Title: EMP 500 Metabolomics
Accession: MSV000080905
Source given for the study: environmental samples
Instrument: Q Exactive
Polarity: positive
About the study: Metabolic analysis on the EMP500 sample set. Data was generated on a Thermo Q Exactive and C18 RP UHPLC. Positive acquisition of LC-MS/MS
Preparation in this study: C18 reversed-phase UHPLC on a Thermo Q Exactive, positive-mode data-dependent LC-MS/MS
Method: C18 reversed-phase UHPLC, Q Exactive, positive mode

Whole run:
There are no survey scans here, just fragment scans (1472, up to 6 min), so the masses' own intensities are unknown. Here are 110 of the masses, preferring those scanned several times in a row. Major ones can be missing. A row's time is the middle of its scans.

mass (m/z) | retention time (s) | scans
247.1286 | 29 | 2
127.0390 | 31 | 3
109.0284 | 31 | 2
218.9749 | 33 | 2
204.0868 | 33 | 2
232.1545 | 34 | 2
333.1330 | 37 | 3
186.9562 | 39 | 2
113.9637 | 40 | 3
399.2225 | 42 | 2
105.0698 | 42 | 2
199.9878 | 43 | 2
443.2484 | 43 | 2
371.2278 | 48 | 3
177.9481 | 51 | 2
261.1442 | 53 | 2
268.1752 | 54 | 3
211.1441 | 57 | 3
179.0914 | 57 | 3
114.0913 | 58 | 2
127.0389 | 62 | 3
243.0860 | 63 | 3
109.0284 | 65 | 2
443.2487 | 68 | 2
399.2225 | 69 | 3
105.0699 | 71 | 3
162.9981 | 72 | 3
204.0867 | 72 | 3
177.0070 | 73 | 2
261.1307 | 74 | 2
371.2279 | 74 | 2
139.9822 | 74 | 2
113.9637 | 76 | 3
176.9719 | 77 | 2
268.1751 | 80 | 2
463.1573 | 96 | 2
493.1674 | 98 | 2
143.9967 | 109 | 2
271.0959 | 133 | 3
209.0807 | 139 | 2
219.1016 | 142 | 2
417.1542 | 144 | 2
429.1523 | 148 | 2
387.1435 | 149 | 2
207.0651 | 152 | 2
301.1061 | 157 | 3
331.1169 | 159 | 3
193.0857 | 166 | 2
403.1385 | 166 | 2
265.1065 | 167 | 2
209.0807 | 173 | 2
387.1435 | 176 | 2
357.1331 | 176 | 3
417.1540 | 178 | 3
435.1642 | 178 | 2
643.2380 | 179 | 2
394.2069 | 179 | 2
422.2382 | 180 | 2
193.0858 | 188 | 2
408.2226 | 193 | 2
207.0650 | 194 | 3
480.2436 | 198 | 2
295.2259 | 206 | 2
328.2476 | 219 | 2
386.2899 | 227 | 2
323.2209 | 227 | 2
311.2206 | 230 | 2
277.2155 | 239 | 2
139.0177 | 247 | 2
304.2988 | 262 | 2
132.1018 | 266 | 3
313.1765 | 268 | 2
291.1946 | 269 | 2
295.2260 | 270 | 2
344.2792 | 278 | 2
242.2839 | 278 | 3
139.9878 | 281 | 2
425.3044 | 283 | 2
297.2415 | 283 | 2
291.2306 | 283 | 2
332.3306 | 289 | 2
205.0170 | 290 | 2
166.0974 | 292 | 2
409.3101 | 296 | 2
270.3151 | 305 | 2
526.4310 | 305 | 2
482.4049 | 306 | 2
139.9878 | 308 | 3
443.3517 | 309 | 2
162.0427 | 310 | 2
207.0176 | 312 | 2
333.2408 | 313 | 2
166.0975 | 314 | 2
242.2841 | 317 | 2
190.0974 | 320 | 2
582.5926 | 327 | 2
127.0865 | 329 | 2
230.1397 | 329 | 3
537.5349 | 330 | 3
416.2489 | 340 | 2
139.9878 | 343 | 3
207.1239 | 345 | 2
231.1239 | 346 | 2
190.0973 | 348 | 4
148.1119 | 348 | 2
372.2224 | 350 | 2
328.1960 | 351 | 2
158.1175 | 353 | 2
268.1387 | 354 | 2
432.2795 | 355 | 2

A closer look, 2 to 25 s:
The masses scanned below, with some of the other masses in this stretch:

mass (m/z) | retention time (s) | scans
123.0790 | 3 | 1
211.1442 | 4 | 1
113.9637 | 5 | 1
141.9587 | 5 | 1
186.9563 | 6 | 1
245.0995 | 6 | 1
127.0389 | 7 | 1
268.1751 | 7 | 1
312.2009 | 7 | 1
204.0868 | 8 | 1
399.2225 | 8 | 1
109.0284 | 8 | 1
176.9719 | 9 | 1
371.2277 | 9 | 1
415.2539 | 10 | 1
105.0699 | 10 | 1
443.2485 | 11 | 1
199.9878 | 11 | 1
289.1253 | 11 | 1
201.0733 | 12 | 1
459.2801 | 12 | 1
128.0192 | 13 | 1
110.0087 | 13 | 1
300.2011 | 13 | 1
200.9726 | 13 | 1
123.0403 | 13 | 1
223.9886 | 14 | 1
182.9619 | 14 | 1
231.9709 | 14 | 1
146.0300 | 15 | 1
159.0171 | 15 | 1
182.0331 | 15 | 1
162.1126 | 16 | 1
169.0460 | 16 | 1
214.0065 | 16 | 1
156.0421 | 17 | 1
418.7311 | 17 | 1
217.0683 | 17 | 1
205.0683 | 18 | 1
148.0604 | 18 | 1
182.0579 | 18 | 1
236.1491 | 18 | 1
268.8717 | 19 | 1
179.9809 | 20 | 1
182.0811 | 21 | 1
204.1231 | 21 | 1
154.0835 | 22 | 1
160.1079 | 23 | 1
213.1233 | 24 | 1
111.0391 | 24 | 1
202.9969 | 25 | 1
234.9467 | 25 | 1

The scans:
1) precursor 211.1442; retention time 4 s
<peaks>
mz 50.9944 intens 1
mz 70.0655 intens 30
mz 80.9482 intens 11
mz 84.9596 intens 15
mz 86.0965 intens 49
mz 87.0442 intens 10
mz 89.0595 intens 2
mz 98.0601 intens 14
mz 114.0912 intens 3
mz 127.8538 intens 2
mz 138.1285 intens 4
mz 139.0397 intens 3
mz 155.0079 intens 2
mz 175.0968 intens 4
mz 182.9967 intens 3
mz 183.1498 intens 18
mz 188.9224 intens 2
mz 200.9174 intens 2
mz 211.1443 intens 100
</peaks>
[M+H]+ of C11H18N2O2. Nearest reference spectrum Cyclo(proline-leucine), CC(C)CC1N=C(O)C2CCCN2C1=O; the fit is partial, so an isomer is as likely. Compound class: Carboxylic acids and derivatives.
Peak assignments:
- 70.0655 = C4H8N+
- 86.0965 = C5H12N+
- 98.0601 = C5H8NO+
- 114.0912 = C6H12NO+ (loss of C5H7NO)
- 138.1285 = C9H16N+ (loss of C2H3NO2)
- 183.1498 = C10H19N2O+ (loss of CO)
- 211.1443 = C11H19N2O2+ precursor

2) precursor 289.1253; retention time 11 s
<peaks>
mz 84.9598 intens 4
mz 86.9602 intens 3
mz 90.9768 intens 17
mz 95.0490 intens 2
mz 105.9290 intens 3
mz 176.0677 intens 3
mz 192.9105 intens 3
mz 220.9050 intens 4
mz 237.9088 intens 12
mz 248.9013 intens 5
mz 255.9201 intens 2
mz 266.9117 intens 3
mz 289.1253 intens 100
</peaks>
Ion formula C11H22NaO7+; adduct and structure open. Another ion of the same compound would help confirm this.

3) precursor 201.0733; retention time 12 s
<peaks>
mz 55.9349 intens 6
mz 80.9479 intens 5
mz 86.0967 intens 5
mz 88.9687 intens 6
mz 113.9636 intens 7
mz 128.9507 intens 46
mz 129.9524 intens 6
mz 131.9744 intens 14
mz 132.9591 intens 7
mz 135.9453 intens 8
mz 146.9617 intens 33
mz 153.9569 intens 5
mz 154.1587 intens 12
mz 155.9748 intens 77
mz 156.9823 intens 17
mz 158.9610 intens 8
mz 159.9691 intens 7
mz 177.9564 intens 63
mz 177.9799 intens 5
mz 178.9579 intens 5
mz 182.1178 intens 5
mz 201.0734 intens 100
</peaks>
Reads as inorganic or metal-containing ion.

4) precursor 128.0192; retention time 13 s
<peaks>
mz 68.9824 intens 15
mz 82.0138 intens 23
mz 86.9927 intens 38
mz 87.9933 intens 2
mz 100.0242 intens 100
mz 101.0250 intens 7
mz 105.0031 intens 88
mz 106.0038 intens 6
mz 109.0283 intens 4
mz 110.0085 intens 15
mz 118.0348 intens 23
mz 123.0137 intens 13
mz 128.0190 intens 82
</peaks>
Likely magnesium adduct ion: MgC3H6NO3+.

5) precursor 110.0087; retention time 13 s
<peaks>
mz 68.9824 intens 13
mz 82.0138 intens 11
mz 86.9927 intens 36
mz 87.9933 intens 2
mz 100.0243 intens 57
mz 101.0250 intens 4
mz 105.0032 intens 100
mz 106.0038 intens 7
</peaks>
Likely magnesium adduct ion: MgC3H4NO2+.

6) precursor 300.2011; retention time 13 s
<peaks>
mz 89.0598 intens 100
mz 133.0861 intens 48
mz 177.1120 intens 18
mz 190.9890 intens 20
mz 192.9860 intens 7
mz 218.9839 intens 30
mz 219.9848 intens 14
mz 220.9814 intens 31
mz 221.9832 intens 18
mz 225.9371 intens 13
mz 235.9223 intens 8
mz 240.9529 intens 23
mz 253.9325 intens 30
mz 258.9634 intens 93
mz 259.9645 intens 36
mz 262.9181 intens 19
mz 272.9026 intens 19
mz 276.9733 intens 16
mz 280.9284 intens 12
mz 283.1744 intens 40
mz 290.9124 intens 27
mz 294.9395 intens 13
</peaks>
Ion formula probably C12H30NO7+. Some main peaks are unassigned, so the spectrum may be mixed.

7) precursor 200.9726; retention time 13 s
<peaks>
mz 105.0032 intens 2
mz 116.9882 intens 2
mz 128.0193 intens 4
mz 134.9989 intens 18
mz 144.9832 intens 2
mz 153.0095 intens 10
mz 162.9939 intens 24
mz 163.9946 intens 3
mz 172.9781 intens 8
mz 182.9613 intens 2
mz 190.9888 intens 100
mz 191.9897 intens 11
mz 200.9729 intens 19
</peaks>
Likely calcium adduct ion: CaC8H3NO3+.

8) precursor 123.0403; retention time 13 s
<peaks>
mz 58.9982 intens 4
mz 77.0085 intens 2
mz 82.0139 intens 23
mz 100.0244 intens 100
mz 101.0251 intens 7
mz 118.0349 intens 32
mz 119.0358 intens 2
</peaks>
Likely magnesium adduct ion: MgC4H7N2O+.

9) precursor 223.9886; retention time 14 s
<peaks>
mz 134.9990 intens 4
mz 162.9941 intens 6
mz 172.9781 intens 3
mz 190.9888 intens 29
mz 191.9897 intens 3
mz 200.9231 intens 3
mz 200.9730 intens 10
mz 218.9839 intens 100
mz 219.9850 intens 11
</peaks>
Reads as metal adduct ion.

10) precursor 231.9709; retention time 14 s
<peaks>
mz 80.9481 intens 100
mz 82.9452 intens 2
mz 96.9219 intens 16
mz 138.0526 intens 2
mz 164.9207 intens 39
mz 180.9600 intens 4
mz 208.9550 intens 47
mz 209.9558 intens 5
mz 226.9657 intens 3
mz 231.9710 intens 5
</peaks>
Reads as inorganic or metal-containing ion.

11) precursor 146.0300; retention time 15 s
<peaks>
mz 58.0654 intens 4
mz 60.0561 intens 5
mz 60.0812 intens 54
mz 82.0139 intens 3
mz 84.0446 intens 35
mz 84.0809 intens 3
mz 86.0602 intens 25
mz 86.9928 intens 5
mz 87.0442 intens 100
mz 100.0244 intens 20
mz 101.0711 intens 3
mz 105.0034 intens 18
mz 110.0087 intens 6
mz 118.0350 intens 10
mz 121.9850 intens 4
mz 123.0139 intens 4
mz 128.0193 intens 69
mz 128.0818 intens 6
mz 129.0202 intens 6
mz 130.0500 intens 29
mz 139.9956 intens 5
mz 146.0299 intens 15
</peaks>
Likely magnesium adduct ion: MgC3H8NO4+.

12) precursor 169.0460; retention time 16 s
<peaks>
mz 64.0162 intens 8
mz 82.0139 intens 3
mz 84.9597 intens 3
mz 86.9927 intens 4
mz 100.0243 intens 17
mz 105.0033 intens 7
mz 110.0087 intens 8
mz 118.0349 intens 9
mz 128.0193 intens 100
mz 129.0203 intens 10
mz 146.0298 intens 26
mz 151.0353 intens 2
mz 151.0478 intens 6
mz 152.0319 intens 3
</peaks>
Likely magnesium adduct ion: MgC5H9N2O3+.

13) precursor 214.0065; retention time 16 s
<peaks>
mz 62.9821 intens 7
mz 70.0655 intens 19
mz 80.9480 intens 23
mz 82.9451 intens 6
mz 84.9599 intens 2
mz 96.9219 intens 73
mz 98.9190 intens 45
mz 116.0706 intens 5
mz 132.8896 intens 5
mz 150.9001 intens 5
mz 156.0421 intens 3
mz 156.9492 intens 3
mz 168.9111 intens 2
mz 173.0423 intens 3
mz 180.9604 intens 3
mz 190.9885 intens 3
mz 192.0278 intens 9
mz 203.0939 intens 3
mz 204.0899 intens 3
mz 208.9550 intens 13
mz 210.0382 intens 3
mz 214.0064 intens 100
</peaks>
Reads as inorganic or metal-containing ion.

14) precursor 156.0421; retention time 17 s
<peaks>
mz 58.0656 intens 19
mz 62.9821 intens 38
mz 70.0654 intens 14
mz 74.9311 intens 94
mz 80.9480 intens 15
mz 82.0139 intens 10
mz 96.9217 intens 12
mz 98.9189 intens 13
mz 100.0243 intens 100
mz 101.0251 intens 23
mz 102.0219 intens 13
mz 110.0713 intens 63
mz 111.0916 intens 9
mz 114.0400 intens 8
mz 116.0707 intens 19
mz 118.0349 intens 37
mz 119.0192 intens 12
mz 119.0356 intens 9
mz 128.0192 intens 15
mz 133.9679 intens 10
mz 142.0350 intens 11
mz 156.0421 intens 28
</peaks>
Ion formula probably C3H11NO4P+. The call may need more than this one scan. Some main peaks are unassigned, so the spectrum may be mixed.

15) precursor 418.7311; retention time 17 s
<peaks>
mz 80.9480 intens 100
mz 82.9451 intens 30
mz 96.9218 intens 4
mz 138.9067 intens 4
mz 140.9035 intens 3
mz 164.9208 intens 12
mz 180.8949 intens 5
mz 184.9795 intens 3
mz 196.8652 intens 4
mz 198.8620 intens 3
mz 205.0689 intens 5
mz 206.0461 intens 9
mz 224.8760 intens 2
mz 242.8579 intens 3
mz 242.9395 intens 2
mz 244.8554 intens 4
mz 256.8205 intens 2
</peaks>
Reads as inorganic or metal-containing ion.

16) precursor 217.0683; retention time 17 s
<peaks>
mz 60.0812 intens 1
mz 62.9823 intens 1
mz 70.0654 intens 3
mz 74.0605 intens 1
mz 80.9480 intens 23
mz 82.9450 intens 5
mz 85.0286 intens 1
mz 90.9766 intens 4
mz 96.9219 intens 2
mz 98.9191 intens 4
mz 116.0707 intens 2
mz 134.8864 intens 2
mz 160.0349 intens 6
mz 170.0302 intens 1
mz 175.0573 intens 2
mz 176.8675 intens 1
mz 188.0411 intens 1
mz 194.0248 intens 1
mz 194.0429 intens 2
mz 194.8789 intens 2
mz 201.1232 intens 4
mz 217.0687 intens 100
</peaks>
Reads as inorganic or metal-containing ion. This scan alone may not settle the call.

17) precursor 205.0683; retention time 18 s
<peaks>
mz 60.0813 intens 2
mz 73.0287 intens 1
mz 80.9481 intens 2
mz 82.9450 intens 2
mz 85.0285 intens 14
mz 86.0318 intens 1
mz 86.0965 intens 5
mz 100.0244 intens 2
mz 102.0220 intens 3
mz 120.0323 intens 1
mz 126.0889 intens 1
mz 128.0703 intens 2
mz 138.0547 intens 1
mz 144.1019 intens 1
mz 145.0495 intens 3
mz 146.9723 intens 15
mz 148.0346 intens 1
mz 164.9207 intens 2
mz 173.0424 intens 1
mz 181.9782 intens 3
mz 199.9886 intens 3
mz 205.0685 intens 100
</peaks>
Unassigned.

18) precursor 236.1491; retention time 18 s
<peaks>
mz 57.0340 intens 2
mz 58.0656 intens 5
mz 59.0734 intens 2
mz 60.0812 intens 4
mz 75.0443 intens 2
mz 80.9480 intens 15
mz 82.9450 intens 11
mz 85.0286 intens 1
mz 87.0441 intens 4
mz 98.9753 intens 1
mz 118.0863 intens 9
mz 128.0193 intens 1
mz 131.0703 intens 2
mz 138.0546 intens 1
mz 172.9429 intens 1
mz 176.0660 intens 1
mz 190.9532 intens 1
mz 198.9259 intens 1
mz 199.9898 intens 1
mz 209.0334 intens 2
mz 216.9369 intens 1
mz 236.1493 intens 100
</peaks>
Ion C10H22NO5+, likely [M+H]+ of C10H21NO5; structure open. This scan alone may not settle the call.
Peak assignments:
- 57.0340 = C3H5O+
- 58.0656 = C3H8N+
- 60.0812 = C3H10N+
- 75.0443 = C3H7O2+
- 85.0286 = C4H5O2+
- 87.0441 = C4H7O2+
- 118.0863 = C5H12NO2+
- 131.0703 = C6H11O3+
- 138.0546 = C7H8NO2+
- 236.1493 = C10H22NO5+ precursor

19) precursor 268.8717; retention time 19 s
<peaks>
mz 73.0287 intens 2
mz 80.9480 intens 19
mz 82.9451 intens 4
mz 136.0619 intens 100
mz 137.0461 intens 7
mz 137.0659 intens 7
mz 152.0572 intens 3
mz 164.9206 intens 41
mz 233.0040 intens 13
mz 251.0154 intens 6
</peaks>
Reads as inorganic or metal-containing ion. This scan alone may not settle the call.

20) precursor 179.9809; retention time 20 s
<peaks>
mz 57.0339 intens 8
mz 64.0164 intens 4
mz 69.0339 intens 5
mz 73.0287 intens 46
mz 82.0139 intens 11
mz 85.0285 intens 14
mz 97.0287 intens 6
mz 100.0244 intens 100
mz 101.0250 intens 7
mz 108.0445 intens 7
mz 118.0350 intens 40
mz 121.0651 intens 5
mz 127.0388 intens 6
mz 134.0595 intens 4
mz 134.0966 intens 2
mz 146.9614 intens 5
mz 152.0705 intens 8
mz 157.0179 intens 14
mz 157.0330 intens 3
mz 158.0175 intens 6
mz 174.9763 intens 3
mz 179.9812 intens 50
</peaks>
Precursor loses SO3 to 100.0244.

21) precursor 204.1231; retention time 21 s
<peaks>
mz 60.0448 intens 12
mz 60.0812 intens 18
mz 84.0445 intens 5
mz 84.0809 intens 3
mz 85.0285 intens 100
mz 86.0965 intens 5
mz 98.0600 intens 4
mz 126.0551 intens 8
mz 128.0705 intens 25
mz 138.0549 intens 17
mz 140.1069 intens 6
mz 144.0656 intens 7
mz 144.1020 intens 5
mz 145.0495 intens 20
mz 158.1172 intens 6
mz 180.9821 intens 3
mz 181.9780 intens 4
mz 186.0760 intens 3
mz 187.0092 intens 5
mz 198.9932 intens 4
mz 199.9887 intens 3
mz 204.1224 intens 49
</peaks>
Ion formula C9H18NO4+; adduct and structure open.
Peak assignments:
- 60.0448 = C2H6NO+
- 60.0812 = C3H10N+
- 84.0445 = C4H6NO+
- 85.0285 = C4H5O2+
- 86.0965 = C5H12N+
- 126.0551 = C6H8NO2+
- 128.0705 = C6H10NO2+ (loss of C3H8O2)
- 138.0549 = C7H8NO2+
- 140.1069 = C8H14NO+ (loss of CH2O2 + H2O)
- 144.0656 = C6H10NO3+ (loss of C3H8O)
- 144.1020 = C7H14NO2+ (loss of C2H4O2)
- 145.0495 = C6H9O4+ (loss of C3H9N)
- 158.1172 = C8H16NO2+ (loss of CH2O2)
- 204.1224 = C9H18NO4+ precursor

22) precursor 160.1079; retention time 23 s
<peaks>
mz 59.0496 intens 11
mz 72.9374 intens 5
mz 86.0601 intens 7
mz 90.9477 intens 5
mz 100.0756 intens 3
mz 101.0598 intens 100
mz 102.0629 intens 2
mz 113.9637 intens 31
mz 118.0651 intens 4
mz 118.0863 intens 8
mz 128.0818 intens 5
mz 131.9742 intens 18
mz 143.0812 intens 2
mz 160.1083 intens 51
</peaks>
Ion C6H14N3O2+, likely [M+H]+ of C6H13N3O2; structure open. Class: Carboxylic acids and derivatives.
Possible structures for C6H13N3O2 [M+H]+ (probability):
- Guanidinobutyric acid methyl ester, COC(=O)CCCNC(=N)N: 36%
- not listed: 64%
Peak assignments:
- 59.0496 = C3H7O+
- 86.0601 = C4H8NO+ (loss of C2H6N2O)
- 101.0598 = C5H9O2+ (loss of CH5N3)
- 118.0863 = C5H12NO2+ (loss of CH2N2)
- 128.0818 = C5H10N3O+ (loss of CH4O)
- 160.1083 = C6H14N3O2+ precursor

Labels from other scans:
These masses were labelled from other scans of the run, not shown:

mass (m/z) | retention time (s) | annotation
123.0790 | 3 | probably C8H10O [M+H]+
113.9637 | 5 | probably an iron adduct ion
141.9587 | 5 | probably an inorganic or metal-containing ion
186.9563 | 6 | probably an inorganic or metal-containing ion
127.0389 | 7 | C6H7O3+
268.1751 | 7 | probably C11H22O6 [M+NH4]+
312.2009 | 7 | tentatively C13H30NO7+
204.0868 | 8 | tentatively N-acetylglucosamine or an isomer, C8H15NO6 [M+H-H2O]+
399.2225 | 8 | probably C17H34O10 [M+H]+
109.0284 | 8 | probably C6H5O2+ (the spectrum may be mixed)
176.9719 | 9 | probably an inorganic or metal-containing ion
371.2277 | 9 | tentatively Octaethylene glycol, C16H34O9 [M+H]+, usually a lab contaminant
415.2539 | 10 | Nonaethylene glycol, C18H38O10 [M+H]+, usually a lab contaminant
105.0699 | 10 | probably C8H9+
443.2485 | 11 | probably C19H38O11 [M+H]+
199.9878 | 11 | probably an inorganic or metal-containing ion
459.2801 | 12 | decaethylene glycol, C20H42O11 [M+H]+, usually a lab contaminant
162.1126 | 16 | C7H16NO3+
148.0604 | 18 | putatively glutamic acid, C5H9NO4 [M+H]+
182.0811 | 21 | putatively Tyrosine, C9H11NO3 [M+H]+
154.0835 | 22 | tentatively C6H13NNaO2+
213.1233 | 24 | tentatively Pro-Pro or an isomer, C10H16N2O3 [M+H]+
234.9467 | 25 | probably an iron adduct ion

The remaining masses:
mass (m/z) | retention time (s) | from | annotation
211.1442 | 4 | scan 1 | tentatively Cyclo(proline-leucine) or an isomer, C11H18N2O2 [M+H]+
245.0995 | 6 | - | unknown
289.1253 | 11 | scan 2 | probably C11H22NaO7+
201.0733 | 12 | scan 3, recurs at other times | probably an inorganic or metal-containing ion (perhaps background, or a peak's tail)
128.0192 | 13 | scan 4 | probably a magnesium adduct ion
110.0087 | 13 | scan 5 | probably a magnesium adduct ion
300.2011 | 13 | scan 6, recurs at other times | tentatively C12H30NO7+ (the spectrum may be mixed) (perhaps background, or a peak's tail)
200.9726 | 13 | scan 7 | probably a calcium adduct ion
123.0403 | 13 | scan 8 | probably a magnesium adduct ion
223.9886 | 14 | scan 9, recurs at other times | probably a metal adduct ion (perhaps background, or a peak's tail)
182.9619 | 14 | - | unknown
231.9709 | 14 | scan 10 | probably an inorganic or metal-containing ion
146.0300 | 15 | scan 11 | probably a magnesium adduct ion
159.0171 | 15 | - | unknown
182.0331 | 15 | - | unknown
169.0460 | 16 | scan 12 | probably a magnesium adduct ion
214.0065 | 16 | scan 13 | probably an inorganic or metal-containing ion
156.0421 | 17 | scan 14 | tentatively C3H11NO4P+ (the spectrum may be mixed)
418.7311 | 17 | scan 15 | probably an inorganic or metal-containing ion
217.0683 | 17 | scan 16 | probably an inorganic or metal-containing ion
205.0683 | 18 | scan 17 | unknown
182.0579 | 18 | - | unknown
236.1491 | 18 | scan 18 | probably C10H21NO5 [M+H]+
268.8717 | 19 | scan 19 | probably an inorganic or metal-containing ion
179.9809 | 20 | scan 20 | unknown
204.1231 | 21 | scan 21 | C9H18NO4+
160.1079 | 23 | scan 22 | probably C6H13N3O2 [M+H]+
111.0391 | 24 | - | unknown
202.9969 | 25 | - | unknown